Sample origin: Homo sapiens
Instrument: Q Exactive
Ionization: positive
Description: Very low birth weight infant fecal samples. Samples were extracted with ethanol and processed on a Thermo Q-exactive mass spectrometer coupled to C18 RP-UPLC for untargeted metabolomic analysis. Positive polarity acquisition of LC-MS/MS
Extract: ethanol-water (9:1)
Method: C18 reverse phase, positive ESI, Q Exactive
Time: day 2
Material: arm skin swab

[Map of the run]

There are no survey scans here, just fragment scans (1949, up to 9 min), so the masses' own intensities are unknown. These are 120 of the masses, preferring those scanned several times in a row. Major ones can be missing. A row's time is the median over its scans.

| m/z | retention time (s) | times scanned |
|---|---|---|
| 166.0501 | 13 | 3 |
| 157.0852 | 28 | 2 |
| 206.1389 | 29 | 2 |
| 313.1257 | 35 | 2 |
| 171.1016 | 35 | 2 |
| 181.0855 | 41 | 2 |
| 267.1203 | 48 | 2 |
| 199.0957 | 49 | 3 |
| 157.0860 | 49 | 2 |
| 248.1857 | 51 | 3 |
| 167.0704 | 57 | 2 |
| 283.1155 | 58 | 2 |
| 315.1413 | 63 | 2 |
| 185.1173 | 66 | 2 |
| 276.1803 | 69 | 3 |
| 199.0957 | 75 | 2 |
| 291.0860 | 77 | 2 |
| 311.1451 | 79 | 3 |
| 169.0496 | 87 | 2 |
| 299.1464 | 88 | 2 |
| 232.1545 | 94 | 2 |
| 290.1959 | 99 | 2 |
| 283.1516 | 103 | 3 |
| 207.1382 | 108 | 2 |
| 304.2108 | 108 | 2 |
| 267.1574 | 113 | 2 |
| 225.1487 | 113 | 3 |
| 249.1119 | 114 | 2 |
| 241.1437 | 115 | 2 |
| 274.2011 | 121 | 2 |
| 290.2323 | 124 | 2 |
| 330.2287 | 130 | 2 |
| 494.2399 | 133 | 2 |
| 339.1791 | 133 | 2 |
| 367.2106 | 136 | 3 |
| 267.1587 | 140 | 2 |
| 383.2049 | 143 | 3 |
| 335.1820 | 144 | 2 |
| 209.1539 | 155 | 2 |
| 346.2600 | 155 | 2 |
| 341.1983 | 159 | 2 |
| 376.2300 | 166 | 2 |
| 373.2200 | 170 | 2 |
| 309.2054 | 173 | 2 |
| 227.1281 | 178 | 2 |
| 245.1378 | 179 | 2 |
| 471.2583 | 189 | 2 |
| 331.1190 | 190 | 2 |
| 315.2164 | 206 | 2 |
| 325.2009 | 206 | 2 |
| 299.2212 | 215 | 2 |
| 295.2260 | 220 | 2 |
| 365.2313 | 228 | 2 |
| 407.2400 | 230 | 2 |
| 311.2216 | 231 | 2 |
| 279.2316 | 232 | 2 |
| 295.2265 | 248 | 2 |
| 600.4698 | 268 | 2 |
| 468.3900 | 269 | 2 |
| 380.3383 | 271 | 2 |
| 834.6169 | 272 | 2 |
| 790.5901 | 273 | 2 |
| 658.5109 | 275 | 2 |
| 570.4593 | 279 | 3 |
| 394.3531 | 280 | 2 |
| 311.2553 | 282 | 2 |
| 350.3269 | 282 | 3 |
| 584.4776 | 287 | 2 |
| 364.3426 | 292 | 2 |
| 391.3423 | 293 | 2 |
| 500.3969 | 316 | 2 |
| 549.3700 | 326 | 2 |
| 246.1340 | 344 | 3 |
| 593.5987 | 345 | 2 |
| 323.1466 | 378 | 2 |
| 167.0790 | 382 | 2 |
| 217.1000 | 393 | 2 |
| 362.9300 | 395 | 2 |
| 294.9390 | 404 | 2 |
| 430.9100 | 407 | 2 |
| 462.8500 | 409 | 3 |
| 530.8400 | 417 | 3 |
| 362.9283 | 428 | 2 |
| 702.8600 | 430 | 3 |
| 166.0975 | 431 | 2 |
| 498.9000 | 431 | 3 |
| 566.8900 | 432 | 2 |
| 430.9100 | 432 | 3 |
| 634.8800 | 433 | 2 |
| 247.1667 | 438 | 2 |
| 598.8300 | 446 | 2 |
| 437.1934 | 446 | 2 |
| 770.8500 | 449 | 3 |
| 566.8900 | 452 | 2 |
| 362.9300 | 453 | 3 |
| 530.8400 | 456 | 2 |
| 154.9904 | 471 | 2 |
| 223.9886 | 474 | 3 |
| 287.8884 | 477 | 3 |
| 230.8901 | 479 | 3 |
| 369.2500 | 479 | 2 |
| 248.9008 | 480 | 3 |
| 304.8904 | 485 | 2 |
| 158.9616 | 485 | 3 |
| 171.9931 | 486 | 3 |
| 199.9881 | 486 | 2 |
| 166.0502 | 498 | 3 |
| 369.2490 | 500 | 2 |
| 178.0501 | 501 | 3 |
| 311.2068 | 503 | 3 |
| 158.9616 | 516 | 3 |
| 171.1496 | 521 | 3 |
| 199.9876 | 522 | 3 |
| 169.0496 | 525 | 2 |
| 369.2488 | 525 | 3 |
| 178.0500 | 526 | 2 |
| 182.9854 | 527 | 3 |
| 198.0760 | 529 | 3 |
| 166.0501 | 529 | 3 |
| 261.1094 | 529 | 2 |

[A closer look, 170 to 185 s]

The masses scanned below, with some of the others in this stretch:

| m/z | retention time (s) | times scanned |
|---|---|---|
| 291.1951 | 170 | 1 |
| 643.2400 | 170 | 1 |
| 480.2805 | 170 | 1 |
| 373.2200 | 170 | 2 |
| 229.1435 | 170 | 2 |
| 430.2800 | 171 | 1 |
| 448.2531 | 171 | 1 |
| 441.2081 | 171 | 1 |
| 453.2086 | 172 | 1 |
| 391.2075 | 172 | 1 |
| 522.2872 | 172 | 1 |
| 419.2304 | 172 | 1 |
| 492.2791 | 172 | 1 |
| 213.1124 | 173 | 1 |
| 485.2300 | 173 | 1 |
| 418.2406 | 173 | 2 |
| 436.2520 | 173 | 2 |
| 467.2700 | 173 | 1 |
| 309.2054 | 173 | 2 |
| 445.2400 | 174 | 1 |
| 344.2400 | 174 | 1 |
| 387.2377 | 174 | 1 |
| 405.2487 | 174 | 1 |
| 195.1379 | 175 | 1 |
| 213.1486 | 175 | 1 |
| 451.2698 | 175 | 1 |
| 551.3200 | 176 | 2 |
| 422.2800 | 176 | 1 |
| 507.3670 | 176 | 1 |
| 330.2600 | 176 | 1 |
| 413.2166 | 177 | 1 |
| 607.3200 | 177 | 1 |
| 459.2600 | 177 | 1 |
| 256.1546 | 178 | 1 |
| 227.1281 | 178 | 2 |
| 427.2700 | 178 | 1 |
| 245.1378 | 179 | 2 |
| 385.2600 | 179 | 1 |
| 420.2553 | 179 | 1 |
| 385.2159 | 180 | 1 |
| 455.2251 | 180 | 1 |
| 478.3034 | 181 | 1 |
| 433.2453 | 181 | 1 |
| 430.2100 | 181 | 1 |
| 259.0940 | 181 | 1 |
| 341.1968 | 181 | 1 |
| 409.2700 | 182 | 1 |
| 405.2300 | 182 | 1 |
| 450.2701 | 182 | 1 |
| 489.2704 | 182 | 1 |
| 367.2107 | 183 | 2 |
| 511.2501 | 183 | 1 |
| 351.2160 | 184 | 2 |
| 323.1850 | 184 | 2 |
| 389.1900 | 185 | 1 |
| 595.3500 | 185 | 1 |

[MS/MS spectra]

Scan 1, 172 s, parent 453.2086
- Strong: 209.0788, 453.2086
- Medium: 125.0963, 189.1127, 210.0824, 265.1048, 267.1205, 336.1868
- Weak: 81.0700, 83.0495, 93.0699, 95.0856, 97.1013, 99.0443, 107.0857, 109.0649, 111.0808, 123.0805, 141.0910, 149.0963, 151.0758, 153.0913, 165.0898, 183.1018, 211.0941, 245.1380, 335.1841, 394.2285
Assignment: C21H34NaO9+; most likely C21H34O9 as [M+Na]+. No structure assigned. Confidence 0.88.
Peaks:
  453.2086 C21H34NaO9+ (precursor)
  267.1205 C12H20NaO5+ (C9H14O4 lost)
  265.1048 C12H18NaO5+ (C9H16O4 lost)
  211.0941 C9H16NaO4+
  209.0788 C9H14NaO4+
  189.1127 C9H17O4+
  183.1018 C10H15O3+
  107.0857 C8H11+
  99.0443 C5H7O2+
  97.1013 C7H13+
  95.0856 C7H11+

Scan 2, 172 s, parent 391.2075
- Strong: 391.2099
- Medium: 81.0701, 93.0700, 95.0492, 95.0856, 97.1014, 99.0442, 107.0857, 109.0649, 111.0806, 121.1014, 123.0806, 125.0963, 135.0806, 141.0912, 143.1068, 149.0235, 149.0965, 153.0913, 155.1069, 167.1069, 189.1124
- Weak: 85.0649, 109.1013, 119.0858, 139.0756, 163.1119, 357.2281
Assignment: Tentative composition C20H32NaO6+. A better scan would help confirm this. Confidence 0.62.
Peaks:
  391.2099 C20H32NaO6+ (precursor)
  189.1124 C9H17O4+
  167.1069 C10H15O2+
  163.1119 C11H15O+
  155.1069 C9H15O2+
  153.0913 C9H13O2+
  149.0965 C10H13O+
  149.0235 C8H5O3+
  143.1068 C8H15O2+
  141.0912 C8H13O2+
  139.0756 C8H11O2+
  119.0858 C9H11+
  111.0806 C7H11O+
  109.1013 C8H13+
  109.0649 C7H9O+
  107.0857 C8H11+
  99.0442 C5H7O2+
  97.1014 C7H13+
  95.0856 C7H11+
  95.0492 C6H7O+
  93.0700 C7H9+
  85.0649 C5H9O+
  81.0701 C6H9+

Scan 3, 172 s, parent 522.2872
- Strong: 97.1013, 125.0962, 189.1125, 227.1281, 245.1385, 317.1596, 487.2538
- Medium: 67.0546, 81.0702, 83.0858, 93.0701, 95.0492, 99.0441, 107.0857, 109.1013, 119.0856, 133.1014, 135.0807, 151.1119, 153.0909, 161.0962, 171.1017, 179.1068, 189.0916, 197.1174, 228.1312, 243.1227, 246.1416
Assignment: Tentative composition C24H44NO11+.
Peaks:
  487.2538 C24H39O10+ (H2O + NH3 lost)
  317.1596 C15H25O7+
  245.1385 C12H21O5+
  243.1227 C12H19O5+
  227.1281 C12H19O4+
  197.1174 C11H17O3+
  189.1125 C9H17O4+
  189.0916 C12H13O2+
  179.1068 C11H15O2+
  171.1017 C9H15O3+
  161.0962 C11H13O+
  153.0909 C9H13O2+
  151.1119 C10H15O+
  133.1014 C10H13+
  119.0856 C9H11+
  109.1013 C8H13+
  107.0857 C8H11+
  99.0441 C5H7O2+
  97.1013 C7H13+
  95.0492 C6H7O+
  93.0701 C7H9+
  83.0858 C6H11+
  81.0702 C6H9+
  67.0546 C5H7+

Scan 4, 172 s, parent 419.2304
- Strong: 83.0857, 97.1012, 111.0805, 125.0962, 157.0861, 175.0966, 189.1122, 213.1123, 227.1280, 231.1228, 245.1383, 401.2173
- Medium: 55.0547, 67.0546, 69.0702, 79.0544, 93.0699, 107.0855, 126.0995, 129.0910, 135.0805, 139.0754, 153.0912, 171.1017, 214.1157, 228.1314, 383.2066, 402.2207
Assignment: Tentative composition C20H35O9+.
Peaks:
  401.2173 C20H33O8+ (H2O lost)
  383.2066 C20H31O7+ (2 H2O lost)
  245.1383 C12H21O5+ (C8H14O4 lost)
  231.1228 C11H19O5+ (C9H16O4 lost)
  227.1280 C12H19O4+ (C8H16O5 lost)
  213.1123 C11H17O4+
  189.1122 C9H17O4+
  175.0966 C8H15O4+
  171.1017 C9H15O3+
  157.0861 C8H13O3+
  153.0912 C9H13O2+
  139.0754 C8H11O2+
  129.0910 C7H13O2+
  111.0805 C7H11O+
  107.0855 C8H11+
  97.1012 C7H13+
  93.0699 C7H9+
  83.0857 C6H11+
  79.0544 C6H7+
  69.0702 C5H9+
  67.0546 C5H7+
  55.0547 C4H7+

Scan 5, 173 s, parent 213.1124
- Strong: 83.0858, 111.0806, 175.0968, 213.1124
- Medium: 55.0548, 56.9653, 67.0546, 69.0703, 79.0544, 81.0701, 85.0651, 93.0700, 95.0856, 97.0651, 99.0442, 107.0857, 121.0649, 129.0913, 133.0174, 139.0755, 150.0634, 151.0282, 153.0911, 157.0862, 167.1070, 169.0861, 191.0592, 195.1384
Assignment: C11H17O4+; most likely C11H16O4 as [M+H]+. No structure assigned. Confidence 0.78.
Peaks:
  213.1124 C11H17O4+ (precursor)
  175.0968 C8H15O4+ (C3H2 lost)
  169.0861 C9H13O3+ (C2H4O lost)
  167.1070 C10H15O2+ (CH2O2 lost)
  157.0862 C8H13O3+ (C3H4O lost)
  153.0911 C9H13O2+ (C2H4O2 lost)
  139.0755 C8H11O2+ (C3H6O2 lost)
  129.0913 C7H13O2+ (C4H4O2 lost)
  121.0649 C8H9O+ (C3H8O3 lost)
  111.0806 C7H11O+ (C4H6O3 lost)
  107.0857 C8H11+ (C3H6O4 lost)
  99.0442 C5H7O2+ (C6H10O2 lost)
  97.0651 C6H9O+ (C5H8O3 lost)
  95.0856 C7H11+ (C4H6O4 lost)
  93.0700 C7H9+ (C4H8O4 lost)
  85.0651 C5H9O+ (C6H8O3 lost)
  83.0858 C6H11+ (C5H6O4 lost)
  81.0701 C6H9+ (C5H8O4 lost)
  79.0544 C6H7+ (C5H10O4 lost)
  69.0703 C5H9+ (C6H8O4 lost)
  67.0546 C5H7+ (C6H10O4 lost)
  55.0548 C4H7+ (C7H10O4 lost)
Ranked candidates for C11H16O4 [M+H]+:
  8-oxo-8-prop-2-ynoxyoctanoic acid, C#CCOC(=O)CCCCCCC(=O)O 0.26
  other 0.74

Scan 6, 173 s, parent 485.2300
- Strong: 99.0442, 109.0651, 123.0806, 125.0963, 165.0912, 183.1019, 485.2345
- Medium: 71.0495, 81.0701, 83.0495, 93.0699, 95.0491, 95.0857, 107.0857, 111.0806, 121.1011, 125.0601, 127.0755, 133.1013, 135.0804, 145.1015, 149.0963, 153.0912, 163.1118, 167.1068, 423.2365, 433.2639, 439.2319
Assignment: Small ions: 145.1015 C11H13+, 133.1013 C10H13+, 107.0857 C8H11+, 95.0857 C7H11+, 93.0699 C7H9+, 81.0701 C6H9+. Formula candidates: C24H38O8P+, score 0.36.

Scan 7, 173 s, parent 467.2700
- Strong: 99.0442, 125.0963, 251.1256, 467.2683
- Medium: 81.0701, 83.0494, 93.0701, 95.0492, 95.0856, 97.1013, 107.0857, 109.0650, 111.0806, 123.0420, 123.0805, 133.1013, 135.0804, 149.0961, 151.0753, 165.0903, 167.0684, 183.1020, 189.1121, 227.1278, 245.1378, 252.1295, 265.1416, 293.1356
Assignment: Small ions: 133.1013 C10H13+, 107.0857 C8H11+, 97.1013 C7H13+, 95.0856 C7H11+, 93.0701 C7H9+, 81.0701 C6H9+.

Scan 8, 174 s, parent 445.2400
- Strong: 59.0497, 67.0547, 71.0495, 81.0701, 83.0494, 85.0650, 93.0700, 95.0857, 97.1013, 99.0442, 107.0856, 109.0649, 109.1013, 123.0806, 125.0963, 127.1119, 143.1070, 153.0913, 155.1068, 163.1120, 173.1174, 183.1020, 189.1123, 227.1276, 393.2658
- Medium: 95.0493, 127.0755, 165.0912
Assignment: Tentative composition C22H37O9+. A better scan would help confirm this. Confidence 0.71.
Peaks:
  227.1276 C12H19O4+
  189.1123 C9H17O4+
  183.1020 C10H15O3+
  173.1174 C9H17O3+
  165.0912 C10H13O2+
  163.1120 C11H15O+
  155.1068 C9H15O2+
  153.0913 C9H13O2+
  143.1070 C8H15O2+
  127.1119 C8H15O+
  127.0755 C7H11O2+
  109.1013 C8H13+
  109.0649 C7H9O+
  107.0856 C8H11+
  99.0442 C5H7O2+
  97.1013 C7H13+
  95.0857 C7H11+
  95.0493 C6H7O+
  93.0700 C7H9+
  85.0650 C5H9O+
  83.0494 C5H7O+
  81.0701 C6H9+
  71.0495 C4H7O+
  67.0547 C5H7+
  59.0497 C3H7O+

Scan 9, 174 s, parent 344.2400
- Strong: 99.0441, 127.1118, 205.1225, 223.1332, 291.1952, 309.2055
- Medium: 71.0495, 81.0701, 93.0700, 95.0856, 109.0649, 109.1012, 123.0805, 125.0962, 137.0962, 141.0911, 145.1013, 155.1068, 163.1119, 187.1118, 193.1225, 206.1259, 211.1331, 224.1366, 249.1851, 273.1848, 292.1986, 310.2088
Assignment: Small ions: 145.1013 C11H13+, 109.1012 C8H13+, 95.0856 C7H11+, 93.0700 C7H9+, 81.0701 C6H9+.

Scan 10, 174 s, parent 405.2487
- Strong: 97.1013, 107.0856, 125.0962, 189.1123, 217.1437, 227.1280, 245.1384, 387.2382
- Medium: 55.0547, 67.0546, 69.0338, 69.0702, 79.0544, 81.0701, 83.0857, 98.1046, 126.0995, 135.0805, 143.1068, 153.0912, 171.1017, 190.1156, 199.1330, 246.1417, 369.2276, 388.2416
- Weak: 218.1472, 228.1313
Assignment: Tentative composition C20H37O8+.
Peaks:
  387.2382 C20H35O7+ (H2O lost)
  369.2276 C20H33O6+ (2 H2O lost)
  245.1384 C12H21O5+ (C8H16O3 lost)
  227.1280 C12H19O4+ (C8H18O4 lost)
  217.1437 C11H21O4+ (C9H16O4 lost)
  199.1330 C11H19O3+
  189.1123 C9H17O4+
  171.1017 C9H15O3+
  153.0912 C9H13O2+
  143.1068 C8H15O2+
  107.0856 C8H11+
  97.1013 C7H13+
  83.0857 C6H11+
  81.0701 C6H9+
  79.0544 C6H7+
  69.0702 C5H9+
  69.0338 C4H5O+
  67.0546 C5H7+
  55.0547 C4H7+

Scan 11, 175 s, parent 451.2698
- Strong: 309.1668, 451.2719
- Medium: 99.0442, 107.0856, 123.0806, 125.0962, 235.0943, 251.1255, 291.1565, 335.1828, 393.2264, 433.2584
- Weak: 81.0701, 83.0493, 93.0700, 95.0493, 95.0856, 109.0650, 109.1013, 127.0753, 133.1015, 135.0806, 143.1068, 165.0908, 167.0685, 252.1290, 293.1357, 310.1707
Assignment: Neutral losses: H2O to 433.2584. Small ions: 133.1015 C10H13+, 109.1013 C8H13+, 107.0856 C8H11+, 95.0856 C7H11+, 93.0700 C7H9+, 81.0701 C6H9+.

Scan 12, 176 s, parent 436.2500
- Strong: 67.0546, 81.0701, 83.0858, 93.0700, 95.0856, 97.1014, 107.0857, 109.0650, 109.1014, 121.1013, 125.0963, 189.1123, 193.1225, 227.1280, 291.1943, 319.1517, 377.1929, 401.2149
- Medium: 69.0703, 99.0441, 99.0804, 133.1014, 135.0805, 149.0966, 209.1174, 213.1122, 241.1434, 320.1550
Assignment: C24H38NO4S+; most likely C24H37NO4S as [M+H]+. No structure assigned. A better scan would help confirm this. Confidence 0.70.
Peaks:
  401.2149 C24H33O3S+ (H2O + NH3 lost)
  319.1517 C22H23S+
  291.1943 C18H27O3+ (C6H11NOS lost)
  241.1434 C13H21O4+ (C11H17NS lost)
  227.1280 C12H19O4+
  213.1122 C11H17O4+
  209.1174 C12H17O3+
  193.1225 C12H17O2+
  189.1123 C9H17O4+
  149.0966 C10H13O+
  133.1014 C10H13+
  109.1014 C8H13+
  109.0650 C7H9O+
  107.0857 C8H11+
  99.0804 C6H11O+
  99.0441 C5H7O2+
  97.1014 C7H13+
  95.0856 C7H11+
  93.0700 C7H9+
  83.0858 C6H11+
  81.0701 C6H9+
  69.0703 C5H9+
  67.0546 C5H7+
Ranked candidates for C24H37NO4S [M+H]+:
  CC(=O)C1C(SCC(N)C(=O)O)CC2C3CC=C4CC(O)CCC4(C)C3CCC21C 0.34
  other 0.66

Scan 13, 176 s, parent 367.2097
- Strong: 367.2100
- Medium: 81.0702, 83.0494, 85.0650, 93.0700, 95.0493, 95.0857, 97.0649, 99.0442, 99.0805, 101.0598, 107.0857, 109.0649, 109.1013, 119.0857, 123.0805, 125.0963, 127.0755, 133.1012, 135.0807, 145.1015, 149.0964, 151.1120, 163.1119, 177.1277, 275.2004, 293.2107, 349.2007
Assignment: C20H31O6+; most likely C20H30O6 as [M+H]+. No structure assigned. Confidence 0.79.
Peaks:
  367.2100 C20H31O6+ (precursor)
  349.2007 C20H29O5+ (H2O lost)
  293.2107 C18H29O3+ (C2H2O3 lost)
  275.2004 C18H27O2+ (C2H4O4 lost)
  177.1277 C12H17O+ (C8H14O5 lost)
  163.1119 C11H15O+
  151.1120 C10H15O+
  149.0964 C10H13O+
  145.1015 C11H13+
  133.1012 C10H13+
  127.0755 C7H11O2+
  119.0857 C9H11+
  109.1013 C8H13+
  109.0649 C7H9O+
  107.0857 C8H11+
  101.0598 C5H9O2+
  99.0805 C6H11O+
  99.0442 C5H7O2+
  97.0649 C6H9O+
  95.0857 C7H11+
  95.0493 C6H7O+
  93.0700 C7H9+
  85.0650 C5H9O+
  83.0494 C5H7O+
  81.0702 C6H9+

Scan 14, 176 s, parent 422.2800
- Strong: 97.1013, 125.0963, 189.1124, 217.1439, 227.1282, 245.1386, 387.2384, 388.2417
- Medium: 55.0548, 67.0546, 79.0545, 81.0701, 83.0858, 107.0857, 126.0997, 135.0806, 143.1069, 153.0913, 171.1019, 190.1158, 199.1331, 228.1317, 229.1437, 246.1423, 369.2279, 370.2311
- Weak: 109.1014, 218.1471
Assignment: Small ions: 107.0857 C8H11+, 97.1013 C7H13+, 83.0858 C6H11+, 81.0701 C6H9+, 79.0545 C6H7+, 67.0546 C5H7+, 55.0548 C4H7+.

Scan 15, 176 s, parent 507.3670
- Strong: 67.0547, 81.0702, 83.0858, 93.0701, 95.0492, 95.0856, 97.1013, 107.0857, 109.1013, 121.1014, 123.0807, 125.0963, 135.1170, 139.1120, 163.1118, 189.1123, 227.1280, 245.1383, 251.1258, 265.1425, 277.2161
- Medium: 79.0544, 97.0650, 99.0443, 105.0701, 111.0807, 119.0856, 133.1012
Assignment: Tentative composition C30H51O6+. A better scan would help confirm this. Confidence 0.70.
Peaks:
  277.2161 C18H29O2+
  265.1425 C15H21O4+
  245.1383 C12H21O5+
  227.1280 C12H19O4+
  189.1123 C9H17O4+
  163.1118 C11H15O+
  139.1120 C9H15O+
  135.1170 C10H15+
  133.1012 C10H13+
  119.0856 C9H11+
  111.0807 C7H11O+
  109.1013 C8H13+
  107.0857 C8H11+
  105.0701 C8H9+
  99.0443 C5H7O2+
  97.1013 C7H13+
  97.0650 C6H9O+
  95.0856 C7H11+
  95.0492 C6H7O+
  93.0701 C7H9+
  83.0858 C6H11+
  81.0702 C6H9+
  79.0544 C6H7+
  67.0547 C5H7+

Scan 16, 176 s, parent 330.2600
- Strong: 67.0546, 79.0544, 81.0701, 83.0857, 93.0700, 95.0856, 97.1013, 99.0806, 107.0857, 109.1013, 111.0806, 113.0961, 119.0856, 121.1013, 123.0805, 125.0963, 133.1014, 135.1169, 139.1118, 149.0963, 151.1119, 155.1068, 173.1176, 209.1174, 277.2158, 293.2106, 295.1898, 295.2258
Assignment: Small ions: 119.0856 C9H11+, 109.1013 C8H13+, 107.0857 C8H11+, 97.1013 C7H13+, 95.0856 C7H11+, 93.0700 C7H9+, 83.0857 C6H11+, 81.0701 C6H9+, 79.0544 C6H7+, 67.0546 C5H7+.

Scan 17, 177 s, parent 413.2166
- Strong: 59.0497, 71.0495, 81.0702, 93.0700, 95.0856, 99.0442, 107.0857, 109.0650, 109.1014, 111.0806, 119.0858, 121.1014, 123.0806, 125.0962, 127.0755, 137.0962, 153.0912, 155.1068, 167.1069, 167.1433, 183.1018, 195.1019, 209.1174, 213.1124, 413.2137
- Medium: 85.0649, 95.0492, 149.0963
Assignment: Tentative composition C19H34NaO8+. A better scan would help confirm this. Confidence 0.66.
Peaks:
  413.2137 C19H34NaO8+ (precursor)
  213.1124 C11H17O4+
  209.1174 C12H17O3+
  195.1019 C11H15O3+
  183.1018 C10H15O3+
  167.1433 C11H19O+
  167.1069 C10H15O2+
  155.1068 C9H15O2+
  153.0912 C9H13O2+
  149.0963 C10H13O+
  137.0962 C9H13O+
  127.0755 C7H11O2+
  119.0858 C9H11+
  111.0806 C7H11O+
  109.1014 C8H13+
  109.0650 C7H9O+
  107.0857 C8H11+
  99.0442 C5H7O2+
  95.0856 C7H11+
  95.0492 C6H7O+
  93.0700 C7H9+
  85.0649 C5H9O+
  81.0702 C6H9+
  71.0495 C4H7O+
  59.0497 C3H7O+

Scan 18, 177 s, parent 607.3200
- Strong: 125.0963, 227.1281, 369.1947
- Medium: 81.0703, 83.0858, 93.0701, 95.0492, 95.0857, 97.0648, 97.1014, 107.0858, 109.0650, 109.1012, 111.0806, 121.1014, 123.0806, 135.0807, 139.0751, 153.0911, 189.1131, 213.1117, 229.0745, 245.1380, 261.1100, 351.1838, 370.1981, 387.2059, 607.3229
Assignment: Small ions: 109.1012 C8H13+, 107.0858 C8H11+, 97.1014 C7H13+, 95.0857 C7H11+, 93.0701 C7H9+, 83.0858 C6H11+, 81.0703 C6H9+.

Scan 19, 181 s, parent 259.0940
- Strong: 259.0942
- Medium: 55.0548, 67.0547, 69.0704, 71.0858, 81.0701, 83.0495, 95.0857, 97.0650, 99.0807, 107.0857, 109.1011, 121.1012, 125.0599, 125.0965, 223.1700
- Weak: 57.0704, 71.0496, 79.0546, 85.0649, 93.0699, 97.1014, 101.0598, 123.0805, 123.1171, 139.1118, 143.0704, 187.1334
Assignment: C13H16NaO4+; most likely C13H16O4 as [M+Na]+. No structure assigned. Confidence 0.90.
Peaks:
  259.0942 C13H16NaO4+ (precursor)
  143.0704 C7H11O3+ (C6H5NaO lost)
  139.1118 C9H15O+ (C4HNaO3 lost)
  125.0599 C7H9O2+ (C6H7NaO2 lost)
  123.1171 C9H15+ (C4HNaO4 lost)
  109.1011 C8H13+ (C5H3NaO4 lost)
  107.0857 C8H11+ (C5H5NaO4 lost)
  101.0598 C5H9O2+ (C8H7NaO2 lost)
  99.0807 C6H11O+ (C7H5NaO3 lost)
  97.1014 C7H13+ (C6H3NaO4 lost)
  97.0650 C6H9O+ (C7H7NaO3 lost)
  95.0857 C7H11+ (C6H5NaO4 lost)
  93.0699 C7H9+ (C6H7NaO4 lost)
  85.0649 C5H9O+ (C8H7NaO3 lost)
  83.0495 C5H7O+ (C8H9NaO3 lost)
  81.0701 C6H9+ (C7H7NaO4 lost)
  79.0546 C6H7+ (C7H9NaO4 lost)
  71.0858 C5H11+ (C8H5NaO4 lost)
  71.0496 C4H7O+ (C9H9NaO3 lost)
  69.0704 C5H9+ (C8H7NaO4 lost)
  67.0547 C5H7+ (C8H9NaO4 lost)
  57.0704 C4H9+
  55.0548 C4H7+

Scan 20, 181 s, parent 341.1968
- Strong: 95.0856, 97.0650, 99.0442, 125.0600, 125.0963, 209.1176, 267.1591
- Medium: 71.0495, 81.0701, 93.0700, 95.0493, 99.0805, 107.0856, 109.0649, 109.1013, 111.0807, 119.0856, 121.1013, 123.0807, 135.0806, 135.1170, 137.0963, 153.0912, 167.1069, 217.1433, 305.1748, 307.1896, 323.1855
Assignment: The ion is C18H29O6+. Confidence 0.96.
Peaks:
  323.1855 C18H27O5+ (H2O lost)
  305.1748 C18H25O4+ (2 H2O lost)
  267.1591 C15H23O4+ (C3H6O2 lost)
  217.1433 C11H21O4+ (C7H8O2 lost)
  209.1176 C12H17O3+ (C6H12O3 lost)
  167.1069 C10H15O2+ (C8H14O4 lost)
  153.0912 C9H13O2+ (C9H16O4 lost)
  137.0963 C9H13O+
  135.1170 C10H15+
  125.0600 C7H9O2+
  119.0856 C9H11+
  111.0807 C7H11O+
  109.1013 C8H13+
  109.0649 C7H9O+
  107.0856 C8H11+
  99.0805 C6H11O+
  99.0442 C5H7O2+
  97.0650 C6H9O+
  95.0856 C7H11+
  95.0493 C6H7O+
  93.0700 C7H9+
  81.0701 C6H9+
  71.0495 C4H7O+

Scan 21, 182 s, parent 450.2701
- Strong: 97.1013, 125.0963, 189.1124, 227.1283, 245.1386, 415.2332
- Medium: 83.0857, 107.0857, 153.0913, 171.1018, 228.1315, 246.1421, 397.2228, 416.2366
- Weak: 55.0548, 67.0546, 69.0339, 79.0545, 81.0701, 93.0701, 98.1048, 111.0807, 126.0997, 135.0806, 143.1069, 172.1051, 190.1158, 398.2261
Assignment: Tentative composition C21H40NO9+.
Peaks:
  415.2332 C21H35O8+ (H2O + NH3 lost)
  397.2228 C21H33O7+ (2 H2O + NH3 lost)
  245.1386 C12H21O5+
  227.1283 C12H19O4+
  189.1124 C9H17O4+
  171.1018 C9H15O3+
  153.0913 C9H13O2+
  107.0857 C8H11+
  97.1013 C7H13+
  83.0857 C6H11+
  55.0548 C4H7+

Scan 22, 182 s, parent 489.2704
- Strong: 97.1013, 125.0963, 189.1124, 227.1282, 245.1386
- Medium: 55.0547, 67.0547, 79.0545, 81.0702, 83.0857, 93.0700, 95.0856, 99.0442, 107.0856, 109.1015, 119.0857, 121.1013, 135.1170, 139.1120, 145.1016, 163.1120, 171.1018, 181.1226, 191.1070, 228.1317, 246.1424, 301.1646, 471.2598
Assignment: The ion is C24H41O10+. Confidence 0.98.
Peaks:
  471.2598 C24H39O9+ (H2O lost)
  301.1646 C15H25O6+ (C9H16O4 lost)
  245.1386 C12H21O5+
  227.1282 C12H19O4+
  191.1070 C12H15O2+
  189.1124 C9H17O4+
  181.1226 C11H17O2+
  171.1018 C9H15O3+
  163.1120 C11H15O+
  145.1016 C11H13+
  139.1120 C9H15O+
  135.1170 C10H15+
  119.0857 C9H11+
  109.1015 C8H13+
  107.0856 C8H11+
  99.0442 C5H7O2+
  97.1013 C7H13+
  95.0856 C7H11+
  93.0700 C7H9+
  83.0857 C6H11+
  81.0702 C6H9+
  79.0545 C6H7+
  67.0547 C5H7+
  55.0547 C4H7+

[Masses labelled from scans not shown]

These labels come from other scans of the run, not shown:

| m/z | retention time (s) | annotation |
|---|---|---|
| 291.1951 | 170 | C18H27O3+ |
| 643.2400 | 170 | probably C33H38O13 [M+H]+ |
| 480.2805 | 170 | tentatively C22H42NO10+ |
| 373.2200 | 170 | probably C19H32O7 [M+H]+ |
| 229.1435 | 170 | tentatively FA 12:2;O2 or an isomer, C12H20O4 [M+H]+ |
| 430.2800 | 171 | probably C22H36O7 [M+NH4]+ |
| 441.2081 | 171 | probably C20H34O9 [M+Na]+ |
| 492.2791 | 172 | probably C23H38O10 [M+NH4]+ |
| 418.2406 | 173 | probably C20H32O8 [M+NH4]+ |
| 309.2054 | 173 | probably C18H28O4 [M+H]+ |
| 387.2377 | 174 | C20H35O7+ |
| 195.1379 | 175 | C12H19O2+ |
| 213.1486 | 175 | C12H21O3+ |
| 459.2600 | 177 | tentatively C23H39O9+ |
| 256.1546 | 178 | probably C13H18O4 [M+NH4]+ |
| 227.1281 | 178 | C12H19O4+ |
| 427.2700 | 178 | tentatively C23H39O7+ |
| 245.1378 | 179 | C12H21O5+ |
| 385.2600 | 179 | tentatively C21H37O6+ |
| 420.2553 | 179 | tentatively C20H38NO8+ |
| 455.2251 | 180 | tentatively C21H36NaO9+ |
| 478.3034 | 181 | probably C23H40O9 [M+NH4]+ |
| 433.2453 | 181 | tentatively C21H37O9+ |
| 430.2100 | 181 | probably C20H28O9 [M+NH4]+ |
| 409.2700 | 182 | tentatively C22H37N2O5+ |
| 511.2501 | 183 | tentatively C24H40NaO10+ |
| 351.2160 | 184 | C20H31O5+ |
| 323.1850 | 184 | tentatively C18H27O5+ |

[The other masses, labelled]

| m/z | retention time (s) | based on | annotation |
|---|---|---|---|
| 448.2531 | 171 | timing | probably [M+NH4]+ of the molecule that gives 453.2086 (C21H34O9) |
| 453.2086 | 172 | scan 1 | probably C21H34O9 [M+Na]+ |
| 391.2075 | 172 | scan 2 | tentatively C20H32NaO6+ |
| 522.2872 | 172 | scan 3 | tentatively C24H44NO11+ |
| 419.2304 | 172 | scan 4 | tentatively C20H35O9+ |
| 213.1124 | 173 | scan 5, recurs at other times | probably C11H16O4 [M+H]+ (perhaps background, or a peak's tail) |
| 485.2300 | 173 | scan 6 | no label |
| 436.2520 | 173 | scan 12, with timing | probably C24H37NO4S [M+H]+, though it may just be [M+NH4]+ of the molecule that gives 441.2081 (C20H34O9) |
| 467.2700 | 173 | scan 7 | no label |
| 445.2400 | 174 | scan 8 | tentatively C22H37O9+ |
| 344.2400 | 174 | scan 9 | no label |
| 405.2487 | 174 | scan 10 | tentatively C20H37O8+ |
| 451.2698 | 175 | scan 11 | no label |
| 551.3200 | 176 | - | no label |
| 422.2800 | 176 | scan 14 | no label |
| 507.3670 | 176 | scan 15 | tentatively C30H51O6+ |
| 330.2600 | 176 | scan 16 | no label |
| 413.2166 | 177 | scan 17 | tentatively C19H34NaO8+ |
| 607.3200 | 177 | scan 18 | no label |
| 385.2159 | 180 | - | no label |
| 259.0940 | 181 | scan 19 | probably C13H16O4 [M+Na]+ |
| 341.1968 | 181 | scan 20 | C18H29O6+ |
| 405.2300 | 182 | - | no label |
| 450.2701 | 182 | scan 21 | tentatively C21H40NO9+ |
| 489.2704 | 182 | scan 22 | C24H41O10+ |
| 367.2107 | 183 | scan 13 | probably C20H30O6 [M+H]+ |
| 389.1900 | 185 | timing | probably [M+Na]+ of the molecule that gives 367.2107 (C20H30O6) |
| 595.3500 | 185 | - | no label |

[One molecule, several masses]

- At 172 s, 2 masses probably come from one molecule, C21H34O9: 453.2086 [M+Na]+ and 448.2531 [M+NH4]+.
- At 183 s, 2 masses probably come from one molecule, C20H30O6: 367.2107 [M+H]+ and 389.1900 [M+Na]+.